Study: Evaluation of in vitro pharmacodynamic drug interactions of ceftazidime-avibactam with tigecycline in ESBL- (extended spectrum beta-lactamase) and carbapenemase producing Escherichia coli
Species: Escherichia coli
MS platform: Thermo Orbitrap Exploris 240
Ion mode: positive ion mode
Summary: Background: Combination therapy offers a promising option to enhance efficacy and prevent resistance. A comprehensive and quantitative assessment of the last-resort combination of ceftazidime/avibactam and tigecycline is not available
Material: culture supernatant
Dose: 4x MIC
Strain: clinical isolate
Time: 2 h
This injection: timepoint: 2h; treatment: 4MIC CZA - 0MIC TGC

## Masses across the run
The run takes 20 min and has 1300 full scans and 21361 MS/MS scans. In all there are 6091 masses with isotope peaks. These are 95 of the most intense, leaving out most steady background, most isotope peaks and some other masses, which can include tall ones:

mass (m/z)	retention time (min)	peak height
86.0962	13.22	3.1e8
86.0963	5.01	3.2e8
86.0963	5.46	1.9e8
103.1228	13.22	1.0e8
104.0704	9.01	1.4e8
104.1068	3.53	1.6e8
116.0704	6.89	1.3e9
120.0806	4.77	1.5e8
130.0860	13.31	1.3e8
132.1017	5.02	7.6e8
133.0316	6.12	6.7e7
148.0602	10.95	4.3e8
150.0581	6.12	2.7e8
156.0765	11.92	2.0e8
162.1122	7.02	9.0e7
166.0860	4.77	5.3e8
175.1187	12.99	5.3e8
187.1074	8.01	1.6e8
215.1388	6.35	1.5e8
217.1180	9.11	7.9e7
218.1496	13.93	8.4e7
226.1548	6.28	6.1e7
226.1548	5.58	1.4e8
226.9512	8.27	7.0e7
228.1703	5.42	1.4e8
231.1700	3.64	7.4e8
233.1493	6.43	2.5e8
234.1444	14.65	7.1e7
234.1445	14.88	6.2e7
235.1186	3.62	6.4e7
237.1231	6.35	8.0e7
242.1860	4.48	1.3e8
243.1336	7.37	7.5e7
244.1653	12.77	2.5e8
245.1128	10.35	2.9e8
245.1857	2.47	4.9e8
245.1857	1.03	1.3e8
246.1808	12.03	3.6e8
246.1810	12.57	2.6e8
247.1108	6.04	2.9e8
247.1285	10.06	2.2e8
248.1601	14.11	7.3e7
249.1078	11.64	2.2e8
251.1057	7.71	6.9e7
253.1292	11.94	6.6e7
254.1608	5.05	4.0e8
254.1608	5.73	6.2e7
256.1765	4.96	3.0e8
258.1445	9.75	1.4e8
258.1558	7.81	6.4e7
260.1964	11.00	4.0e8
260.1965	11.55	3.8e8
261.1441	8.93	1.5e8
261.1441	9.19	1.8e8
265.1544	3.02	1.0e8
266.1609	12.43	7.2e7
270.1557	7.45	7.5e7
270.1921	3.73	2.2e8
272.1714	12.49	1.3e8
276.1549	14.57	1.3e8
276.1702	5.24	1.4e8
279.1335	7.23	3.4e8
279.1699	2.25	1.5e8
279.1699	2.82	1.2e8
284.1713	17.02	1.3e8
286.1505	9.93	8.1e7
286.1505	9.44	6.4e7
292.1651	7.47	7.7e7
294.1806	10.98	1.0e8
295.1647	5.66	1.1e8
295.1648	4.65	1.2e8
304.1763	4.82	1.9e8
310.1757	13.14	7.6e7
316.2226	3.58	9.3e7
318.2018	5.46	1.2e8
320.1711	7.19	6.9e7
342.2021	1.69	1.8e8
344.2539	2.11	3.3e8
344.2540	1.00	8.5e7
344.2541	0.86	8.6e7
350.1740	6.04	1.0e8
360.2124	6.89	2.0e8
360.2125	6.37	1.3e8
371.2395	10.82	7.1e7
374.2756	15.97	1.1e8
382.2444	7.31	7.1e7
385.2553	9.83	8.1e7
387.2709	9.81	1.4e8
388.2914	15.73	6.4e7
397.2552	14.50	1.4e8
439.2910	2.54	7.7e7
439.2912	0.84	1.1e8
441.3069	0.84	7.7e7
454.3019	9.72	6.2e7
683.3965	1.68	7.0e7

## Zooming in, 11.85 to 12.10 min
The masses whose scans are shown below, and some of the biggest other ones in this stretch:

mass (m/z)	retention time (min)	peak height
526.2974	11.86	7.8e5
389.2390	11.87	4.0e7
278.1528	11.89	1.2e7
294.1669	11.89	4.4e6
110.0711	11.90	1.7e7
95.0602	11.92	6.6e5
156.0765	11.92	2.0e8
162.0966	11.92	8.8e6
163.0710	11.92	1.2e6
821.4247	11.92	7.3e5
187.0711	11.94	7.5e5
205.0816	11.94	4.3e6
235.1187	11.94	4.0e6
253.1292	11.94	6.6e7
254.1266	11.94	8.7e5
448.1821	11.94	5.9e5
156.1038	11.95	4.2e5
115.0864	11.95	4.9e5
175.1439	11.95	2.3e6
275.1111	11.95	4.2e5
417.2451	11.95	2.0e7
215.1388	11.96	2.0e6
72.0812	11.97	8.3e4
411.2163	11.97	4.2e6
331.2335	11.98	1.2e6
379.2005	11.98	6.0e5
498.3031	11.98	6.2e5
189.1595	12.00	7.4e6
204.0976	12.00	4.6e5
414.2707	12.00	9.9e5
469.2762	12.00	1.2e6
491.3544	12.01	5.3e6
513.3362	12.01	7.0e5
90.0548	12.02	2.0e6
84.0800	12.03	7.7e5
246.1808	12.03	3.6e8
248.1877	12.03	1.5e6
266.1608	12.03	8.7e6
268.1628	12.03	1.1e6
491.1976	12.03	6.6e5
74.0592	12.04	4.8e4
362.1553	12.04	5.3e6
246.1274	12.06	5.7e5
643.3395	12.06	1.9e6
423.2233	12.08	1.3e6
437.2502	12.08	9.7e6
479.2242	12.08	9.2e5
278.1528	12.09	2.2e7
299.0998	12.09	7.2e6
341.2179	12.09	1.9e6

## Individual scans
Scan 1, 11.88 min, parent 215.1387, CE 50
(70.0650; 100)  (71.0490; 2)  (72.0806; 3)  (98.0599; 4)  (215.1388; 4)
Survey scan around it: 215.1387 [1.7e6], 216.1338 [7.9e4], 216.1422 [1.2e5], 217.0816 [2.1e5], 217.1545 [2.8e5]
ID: Likely H-Pro-Val-OH, CC(C)C(NC(=O)C1CCCN1)C(=O)O or a close isomer (C10H18N2O3, [M+H]+). Class: Carboxylic acids and derivatives.
Assigned peaks: m/z 70.0650 C4H8N+ (loss of C6H11NO3); m/z 98.0599 C5H8NO+ (loss of C5H11NO2); m/z 215.1388 C10H19N2O3+ precursor

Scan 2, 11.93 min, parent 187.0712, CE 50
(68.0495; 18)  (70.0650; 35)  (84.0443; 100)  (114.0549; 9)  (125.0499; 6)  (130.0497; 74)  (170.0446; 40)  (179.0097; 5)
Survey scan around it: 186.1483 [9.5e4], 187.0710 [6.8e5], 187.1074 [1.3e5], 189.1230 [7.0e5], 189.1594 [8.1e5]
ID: Composition C7H11N2O4+; not identified further.
Assigned peaks: m/z 68.0495 C4H6N+ (loss of C3H5NO4); m/z 70.0650 C4H8N+ (loss of C3H3NO4); m/z 84.0443 C4H6NO+ (loss of C3H5NO3); m/z 114.0549 C5H8NO2+ (loss of C2H3NO2); m/z 130.0497 C5H8NO3+ (loss of C2H3NO); m/z 170.0446 C7H8NO4+ (loss of NH3)
Chance of each structure: glycyl-glutamate, NCC(=O)NC(CCC(=O)O)C(=O)O as [M+H-H2O]+, p=0.13; NCC(=O)N1C(=O)CCC1C(=O)O as [M+H]+ (in silico), p=0.13; none of these, p=0.74

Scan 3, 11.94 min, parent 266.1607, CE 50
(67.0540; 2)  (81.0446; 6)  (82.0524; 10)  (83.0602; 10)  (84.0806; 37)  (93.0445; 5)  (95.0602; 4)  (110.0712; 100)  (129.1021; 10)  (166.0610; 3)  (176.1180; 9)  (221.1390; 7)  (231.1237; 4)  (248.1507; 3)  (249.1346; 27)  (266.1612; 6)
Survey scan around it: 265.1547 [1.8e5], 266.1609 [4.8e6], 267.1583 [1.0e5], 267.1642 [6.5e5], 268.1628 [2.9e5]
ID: Composition C12H20N5O2+; not identified further.
Assigned peaks: m/z 81.0446 C4H5N2+ (loss of C8H15N3O2); m/z 83.0602 C4H7N2+ (loss of C8H13N3O2); m/z 84.0806 C5H10N+ (loss of C7H10N4O2); m/z 93.0445 C5H5N2+ (loss of C7H15N3O2); m/z 95.0602 C5H7N2+ (loss of C7H13N3O2); m/z 110.0712 C5H8N3+ (loss of C7H12N2O2); m/z 129.1021 C6H13N2O+ (loss of C6H7N3O); m/z 176.1180 C10H14N3+ (loss of C2H6N2O2); m/z 249.1346 C12H17N4O2+ (loss of NH3); m/z 266.1612 C12H20N5O2+ precursor

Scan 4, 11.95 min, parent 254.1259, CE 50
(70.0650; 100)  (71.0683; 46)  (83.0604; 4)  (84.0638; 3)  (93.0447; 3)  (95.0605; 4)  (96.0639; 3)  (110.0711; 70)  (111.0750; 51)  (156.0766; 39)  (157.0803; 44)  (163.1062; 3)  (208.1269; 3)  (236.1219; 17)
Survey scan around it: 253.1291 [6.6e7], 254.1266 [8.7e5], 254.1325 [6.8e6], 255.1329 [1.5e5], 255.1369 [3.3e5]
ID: Fragments with one fitting formula: 156.0766 C6H10N3O2+, 110.0711 C5H8N3+, 70.0650 C4H8N+. Possible markers: 110.0711 (histidine immonium), 70.0650 (proline immonium). The spectrum may be mixed.

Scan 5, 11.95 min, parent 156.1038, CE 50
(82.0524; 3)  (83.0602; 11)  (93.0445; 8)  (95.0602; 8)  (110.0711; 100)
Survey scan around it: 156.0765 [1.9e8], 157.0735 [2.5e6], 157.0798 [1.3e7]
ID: Unknown. The spectrum may be mixed.

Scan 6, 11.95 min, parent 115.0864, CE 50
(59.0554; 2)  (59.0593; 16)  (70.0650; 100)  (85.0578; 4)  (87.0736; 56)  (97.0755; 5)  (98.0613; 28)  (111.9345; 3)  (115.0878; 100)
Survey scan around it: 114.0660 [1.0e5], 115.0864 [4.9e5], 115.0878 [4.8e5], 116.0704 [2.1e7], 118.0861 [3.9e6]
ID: Composition C5H11N2O+; not identified further. A better scan would help confirm this.
Assigned peaks: m/z 59.0593 C2H7N2+ (loss of C3H4O); m/z 70.0650 C4H8N+ (loss of CH3NO); m/z 97.0755 C5H9N2+ (loss of H2O); m/z 115.0878 C5H11N2O+ precursor
Chance of each structure: 3-aminopiperidin-2-one, NC1CCCNC1=O as [M+H]+, p=0.31; Ornithine, NCCCC(N)C(=O)O as [M+H-H2O]+, p=0.25; prolinamide, NC(=O)C1CCCN1 as [M+H]+, p=0.06; none of these, p=0.38

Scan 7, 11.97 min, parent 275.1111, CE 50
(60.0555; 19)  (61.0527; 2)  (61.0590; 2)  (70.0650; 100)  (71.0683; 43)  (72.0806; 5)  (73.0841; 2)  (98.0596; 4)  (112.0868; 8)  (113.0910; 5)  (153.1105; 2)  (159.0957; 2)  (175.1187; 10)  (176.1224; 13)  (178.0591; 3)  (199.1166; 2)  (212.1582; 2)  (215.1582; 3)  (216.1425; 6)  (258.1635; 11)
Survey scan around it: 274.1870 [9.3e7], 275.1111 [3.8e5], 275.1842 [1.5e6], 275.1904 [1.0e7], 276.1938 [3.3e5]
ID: Likely Pro-His, O=C(O)C(Cc1cnc[nH]1)NC(=O)C1CCCN1 or a close isomer (C11H16N4O3, [M+Na]+). This ion alone may not settle the call. The spectrum may be mixed.
Assigned peaks: m/z 70.0650 C4H8N+; m/z 72.0806 C4H10N+; m/z 98.0596 C5H8NO+ (loss of C6H8N3NaO2); m/z 112.0868 C5H10N3+ (loss of C6H6NNaO3)

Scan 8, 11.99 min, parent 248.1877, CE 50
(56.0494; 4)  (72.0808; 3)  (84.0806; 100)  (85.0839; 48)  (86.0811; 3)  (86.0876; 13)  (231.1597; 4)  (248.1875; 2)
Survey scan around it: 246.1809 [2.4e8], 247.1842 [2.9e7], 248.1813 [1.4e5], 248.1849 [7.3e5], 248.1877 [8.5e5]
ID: Ion C11H24N3O3+, likely [M+H]+ of C11H23N3O3; structure open. Class: Carboxylic acids and derivatives. What was isolated is the M+2 isotope of that ion. The spectrum may be mixed.

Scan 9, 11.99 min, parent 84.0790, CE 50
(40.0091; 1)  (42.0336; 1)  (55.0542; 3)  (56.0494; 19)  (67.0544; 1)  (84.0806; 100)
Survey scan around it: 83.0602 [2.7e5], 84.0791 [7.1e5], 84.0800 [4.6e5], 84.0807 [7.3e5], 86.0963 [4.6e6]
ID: Ion C5H10N+, likely [M+H]+ of C5H9N; structure open. The spectrum may be mixed.
Assigned peaks: m/z 42.0336 C2H4N+ (loss of C3H6); m/z 55.0542 C4H7+ (loss of CH3N); m/z 56.0494 C3H6N+ (loss of C2H4); m/z 67.0544 C5H7+ (loss of NH3); m/z 84.0806 C5H10N+ precursor
Chance of each structure for C5H9N [M+H]+: Pentanenitrile, CCCCC#N, p=0.11; 2-ethyl-3-methyl-2H-azirine, CCC1N=C1C, p=0.05; 2-Methylbutyronitrile, CCC(C)C#N, p=0.05; none of these, p=0.79

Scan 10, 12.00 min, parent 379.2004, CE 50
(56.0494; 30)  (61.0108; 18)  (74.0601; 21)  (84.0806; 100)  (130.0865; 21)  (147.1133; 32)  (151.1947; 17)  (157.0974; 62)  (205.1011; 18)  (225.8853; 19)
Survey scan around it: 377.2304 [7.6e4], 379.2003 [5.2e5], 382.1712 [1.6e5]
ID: Ion formula probably C15H31N4O5S+.
Assigned peaks: m/z 56.0494 C3H6N+; m/z 61.0108 C2H5S+; m/z 74.0601 C3H8NO+; m/z 84.0806 C5H10N+; m/z 130.0865 C6H12NO2+; m/z 147.1133 C6H15N2O2+; m/z 157.0974 C7H13N2O2+; m/z 205.1011 C8H17N2O2S+ (loss of C7H14N2O3)
Chance of each structure for C15H30N4O5S [M+H]+: Thr-Met-Lys, CSCCC(NC(=O)C(N)C(C)O)C(=O)NC(CCCCN)C(=O)O, p=0.11; Met-Thr-Lys, CSCCC(N)C(=O)NC(C(=O)NC(CCCCN)C(=O)O)C(C)O, p=0.04; none of these, p=0.85

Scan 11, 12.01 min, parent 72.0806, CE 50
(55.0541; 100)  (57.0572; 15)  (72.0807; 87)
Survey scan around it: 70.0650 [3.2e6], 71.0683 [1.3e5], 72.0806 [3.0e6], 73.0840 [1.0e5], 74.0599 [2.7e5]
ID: Composition C4H10N+; not identified further.
Assigned peaks: m/z 55.0541 C4H7+ (loss of NH3); m/z 72.0807 C4H10N+ precursor

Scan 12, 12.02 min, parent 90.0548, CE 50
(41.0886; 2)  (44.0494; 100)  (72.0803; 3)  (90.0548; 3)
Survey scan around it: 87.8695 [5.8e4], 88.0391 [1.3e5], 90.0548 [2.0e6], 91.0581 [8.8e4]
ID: Tentatively Alanine, CC(N)C(=O)O (C3H7NO2, [M+H]+).
Assigned peaks: m/z 44.0494 C2H6N+ (loss of CH2O2); m/z 90.0548 C3H8NO2+ precursor
Chance of each structure for C3H7NO2 [M+H]+: Alanine, CC(N)C(=O)O, p=0.51; Sarcosine, CNCC(=O)O, p=0.13; none of these, p=0.36

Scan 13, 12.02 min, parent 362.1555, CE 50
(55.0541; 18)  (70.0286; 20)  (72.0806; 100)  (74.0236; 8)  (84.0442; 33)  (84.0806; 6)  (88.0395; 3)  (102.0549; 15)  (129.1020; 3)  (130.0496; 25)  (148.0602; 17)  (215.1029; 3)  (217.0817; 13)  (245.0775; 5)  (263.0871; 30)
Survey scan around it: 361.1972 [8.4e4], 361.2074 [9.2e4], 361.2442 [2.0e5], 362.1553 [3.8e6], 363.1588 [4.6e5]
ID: Tentatively Val-Asp-Glu, CC(C)C(N)C(=O)NC(CC(=O)O)C(=O)NC(CCC(=O)O)C(=O)O or a related isomer (C14H23N3O8, [M+H]+).
Assigned peaks: m/z 55.0541 C4H7+; m/z 70.0286 C3H4NO+; m/z 72.0806 C4H10N+; m/z 74.0236 C2H4NO2+; m/z 84.0442 C4H6NO+; m/z 84.0806 C5H10N+; m/z 102.0549 C4H8NO2+; m/z 130.0496 C5H8NO3+; m/z 148.0602 C5H10NO4+; m/z 217.0817 C8H13N2O5+ (loss of C6H11NO3); m/z 245.0775 C9H13N2O6+ (loss of C5H11NO2); m/z 263.0871 C9H15N2O7+ (loss of C5H9NO)
Chance of each structure for C14H23N3O8 [M+H]+: Val-Asp-Glu, CC(C)C(N)C(=O)NC(CC(=O)O)C(=O)NC(CCC(=O)O)C(=O)O, p=0.26; CC(C)C(N)C(=O)NC(CC(=O)NC(CCC(=O)O)C(=O)O)C(=O)O (in silico), p=0.04; none of these, p=0.70

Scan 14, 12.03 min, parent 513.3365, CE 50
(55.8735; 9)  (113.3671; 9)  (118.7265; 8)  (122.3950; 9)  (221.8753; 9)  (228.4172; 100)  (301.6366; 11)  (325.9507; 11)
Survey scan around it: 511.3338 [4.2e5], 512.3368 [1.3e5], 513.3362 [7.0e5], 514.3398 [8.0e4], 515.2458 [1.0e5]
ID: Composition C22H46N6NaO6+; not identified further. This ion alone may not settle the call. Much of the strong signal is not assigned to this ion.

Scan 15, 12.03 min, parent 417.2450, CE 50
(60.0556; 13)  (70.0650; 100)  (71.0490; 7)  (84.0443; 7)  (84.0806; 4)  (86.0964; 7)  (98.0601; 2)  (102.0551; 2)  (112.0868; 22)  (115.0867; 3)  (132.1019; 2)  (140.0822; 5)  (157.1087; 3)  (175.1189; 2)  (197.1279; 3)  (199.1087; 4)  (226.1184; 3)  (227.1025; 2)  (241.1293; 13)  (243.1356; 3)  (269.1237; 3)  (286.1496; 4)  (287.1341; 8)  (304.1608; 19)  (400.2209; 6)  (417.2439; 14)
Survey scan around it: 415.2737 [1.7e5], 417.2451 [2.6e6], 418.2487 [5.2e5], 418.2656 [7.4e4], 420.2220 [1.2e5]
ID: Tentatively Arg-Glu-Ile, CCC(C)C(NC(=O)C(CCC(=O)O)NC(=O)C(N)CCCN=C(N)N)C(=O)O or a related isomer (C17H32N6O6, [M+H]+). Class: Polypeptides.
Assigned peaks: m/z 70.0650 C4H8N+; m/z 71.0490 C4H7O+; m/z 84.0443 C4H6NO+; m/z 86.0964 C5H12N+; m/z 112.0868 C5H10N3+; m/z 140.0822 C6H10N3O+; m/z 241.1293 C10H17N4O3+ (loss of C7H16N2O3); m/z 287.1341 C11H19N4O5+ (loss of C6H14N2O); m/z 304.1608 C11H22N5O5+ (loss of C6H11NO); m/z 417.2439 C17H33N6O6+ precursor
Chance of each structure for C17H32N6O6 [M+H]+: Arg-Glu-Ile, CCC(C)C(NC(=O)C(CCC(=O)O)NC(=O)C(N)CCCN=C(N)N)C(=O)O, p=0.18; Arg-Glu-Leu, CC(C)CC(NC(=O)C(CCC(=O)O)NC(=O)C(N)CCCN=C(N)N)C(=O)O, p=0.11; none of these, p=0.71

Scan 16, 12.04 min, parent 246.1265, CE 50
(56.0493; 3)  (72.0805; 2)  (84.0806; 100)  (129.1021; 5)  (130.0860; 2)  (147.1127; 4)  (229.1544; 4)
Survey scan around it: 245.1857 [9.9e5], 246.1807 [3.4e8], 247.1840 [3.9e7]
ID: Candidate ion formulas, none certain: C10H20N3O2S+ 0.79. Top candidate: [M+H]+ of C10H19N3O2S. Under C10H20N3O2S+: assigned product ions: 129.1021 C6H13N2O+, 84.0806 C5H10N+. The spectrum may be mixed.

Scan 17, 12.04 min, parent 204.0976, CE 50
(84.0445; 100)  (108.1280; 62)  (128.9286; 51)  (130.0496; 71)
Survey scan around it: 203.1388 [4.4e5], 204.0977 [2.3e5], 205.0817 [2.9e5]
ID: Tentatively Glycyl-L-glutamine, NCC(=O)NC(CCC(N)=O)C(=O)O or a related isomer (C7H13N3O4, [M+H]+).
Assigned peaks: m/z 84.0445 C4H6NO+ (loss of C3H8N2O3); m/z 130.0496 C5H8NO3+ (loss of C2H6N2O)
Chance of each structure for C7H13N3O4 [M+H]+: Glycyl-L-glutamine, NCC(=O)NC(CCC(N)=O)C(=O)O, p=0.43; Glycyl-Gamma-glutamate, NCC(=O)NC(=O)CCC(N)C(=O)O, p=0.04; none of these, p=0.53

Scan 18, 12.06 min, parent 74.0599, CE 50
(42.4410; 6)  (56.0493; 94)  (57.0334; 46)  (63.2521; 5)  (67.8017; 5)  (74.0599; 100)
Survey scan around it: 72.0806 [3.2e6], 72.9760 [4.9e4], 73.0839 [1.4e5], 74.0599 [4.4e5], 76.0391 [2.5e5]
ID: Ion C3H8NO+, likely [M+H]+ of C3H7NO; structure open.
Assigned peaks: m/z 56.0493 C3H6N+ (loss of H2O); m/z 57.0334 C3H5O+ (loss of NH3); m/z 74.0599 C3H8NO+ precursor
Chance of each structure for C3H7NO [M+H]+: Aminoacetone, CC(=O)CN, p=0.39; Propanamide, CCC(N)=O, p=0.09; 2-aminoprop-2-en-1-ol, C=C(N)CO, p=0.03; none of these, p=0.49

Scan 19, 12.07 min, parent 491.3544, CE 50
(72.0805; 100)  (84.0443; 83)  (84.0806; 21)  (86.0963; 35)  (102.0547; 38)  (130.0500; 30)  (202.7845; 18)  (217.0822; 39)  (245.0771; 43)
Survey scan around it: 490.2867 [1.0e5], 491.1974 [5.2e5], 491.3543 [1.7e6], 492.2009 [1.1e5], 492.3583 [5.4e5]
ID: Ion formula probably C22H47N6O6+. This ion alone may not settle the call.
Assigned peaks: m/z 72.0805 C4H10N+; m/z 84.0443 C4H6NO+; m/z 84.0806 C5H10N+; m/z 86.0963 C5H12N+; m/z 102.0547 C4H8NO2+; m/z 130.0500 C5H8NO3+

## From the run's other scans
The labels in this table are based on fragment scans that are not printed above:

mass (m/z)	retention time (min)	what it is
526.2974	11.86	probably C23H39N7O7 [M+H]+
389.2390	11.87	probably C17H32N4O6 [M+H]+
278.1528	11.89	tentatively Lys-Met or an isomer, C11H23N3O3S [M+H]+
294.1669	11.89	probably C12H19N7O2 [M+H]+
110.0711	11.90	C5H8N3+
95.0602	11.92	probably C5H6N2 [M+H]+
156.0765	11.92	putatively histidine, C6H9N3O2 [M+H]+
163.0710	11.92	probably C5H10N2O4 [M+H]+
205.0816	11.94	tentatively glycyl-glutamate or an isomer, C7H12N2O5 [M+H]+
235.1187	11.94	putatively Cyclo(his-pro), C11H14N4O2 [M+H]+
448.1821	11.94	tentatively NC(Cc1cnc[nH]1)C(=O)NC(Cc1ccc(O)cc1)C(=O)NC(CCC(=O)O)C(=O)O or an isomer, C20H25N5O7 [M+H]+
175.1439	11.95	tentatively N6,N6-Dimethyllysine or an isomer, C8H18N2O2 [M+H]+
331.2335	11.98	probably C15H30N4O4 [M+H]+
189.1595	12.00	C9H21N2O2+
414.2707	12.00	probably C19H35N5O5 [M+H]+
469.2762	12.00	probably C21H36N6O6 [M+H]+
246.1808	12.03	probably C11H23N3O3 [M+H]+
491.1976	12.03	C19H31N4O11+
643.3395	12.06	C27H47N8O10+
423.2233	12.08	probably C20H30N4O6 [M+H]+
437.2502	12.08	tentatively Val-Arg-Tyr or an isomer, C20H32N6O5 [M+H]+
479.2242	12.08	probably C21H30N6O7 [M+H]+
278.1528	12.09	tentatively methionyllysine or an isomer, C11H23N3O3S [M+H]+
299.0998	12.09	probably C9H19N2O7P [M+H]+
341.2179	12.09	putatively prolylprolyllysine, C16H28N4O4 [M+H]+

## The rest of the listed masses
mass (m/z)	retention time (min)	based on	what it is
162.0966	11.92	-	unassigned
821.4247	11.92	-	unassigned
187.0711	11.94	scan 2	C7H11N2O4+
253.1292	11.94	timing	probably [M+H]+ of the molecule that gives 275.1111 (likely Pro-His or an isomer)
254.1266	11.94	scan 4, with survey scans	probably an isotope peak of 253.1292
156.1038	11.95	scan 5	unassigned
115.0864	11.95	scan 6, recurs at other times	probably C5H11N2O+ (perhaps background, or a peak's tail)
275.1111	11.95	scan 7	likely Pro-His or an isomer, C11H16N4O3 [M+Na]+ (the spectrum may be mixed)
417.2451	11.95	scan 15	tentatively Arg-Glu-Ile or an isomer, C17H32N6O6 [M+H]+
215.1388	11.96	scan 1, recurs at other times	likely H-Pro-Val-OH or an isomer, C10H18N2O3 [M+H]+ (perhaps background, or a peak's tail)
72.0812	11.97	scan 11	C4H10N+
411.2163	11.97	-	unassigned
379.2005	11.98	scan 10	tentatively C15H31N4O5S+
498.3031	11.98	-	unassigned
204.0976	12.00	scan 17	tentatively Glycyl-L-glutamine or an isomer, C7H13N3O4 [M+H]+
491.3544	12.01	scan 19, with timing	probably [2M+H]+ of the molecule that gives 246.1808 (C11H23N3O3)
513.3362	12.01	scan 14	probably C22H46N6NaO6+ (the spectrum may be mixed)
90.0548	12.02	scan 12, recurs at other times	tentatively Alanine, C3H7NO2 [M+H]+ (perhaps background, or a peak's tail)
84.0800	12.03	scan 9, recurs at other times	probably C5H9N [M+H]+ (the spectrum may be mixed) (perhaps background, or a peak's tail)
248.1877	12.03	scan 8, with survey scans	probably an isotope peak of 246.1808
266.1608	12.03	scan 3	C12H20N5O2+
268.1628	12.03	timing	probably [M+Na]+ of the molecule that gives 246.1808 (C11H23N3O3)
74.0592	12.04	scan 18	probably C3H7NO [M+H]+
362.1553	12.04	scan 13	tentatively Val-Asp-Glu or an isomer, C14H23N3O8 [M+H]+
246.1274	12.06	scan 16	unassigned

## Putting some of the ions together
- At 11.95 min, 2 masses probably come from one molecule, likely Pro-His or an isomer (C11H16N4O3): 275.1111 [M+Na]+ and 253.1292 [M+H]+.
- At 12.03 min, 3 masses probably come from one molecule, C11H23N3O3: 246.1808 [M+H]+, 268.1628 [M+Na]+ and 491.3544 [2M+H]+.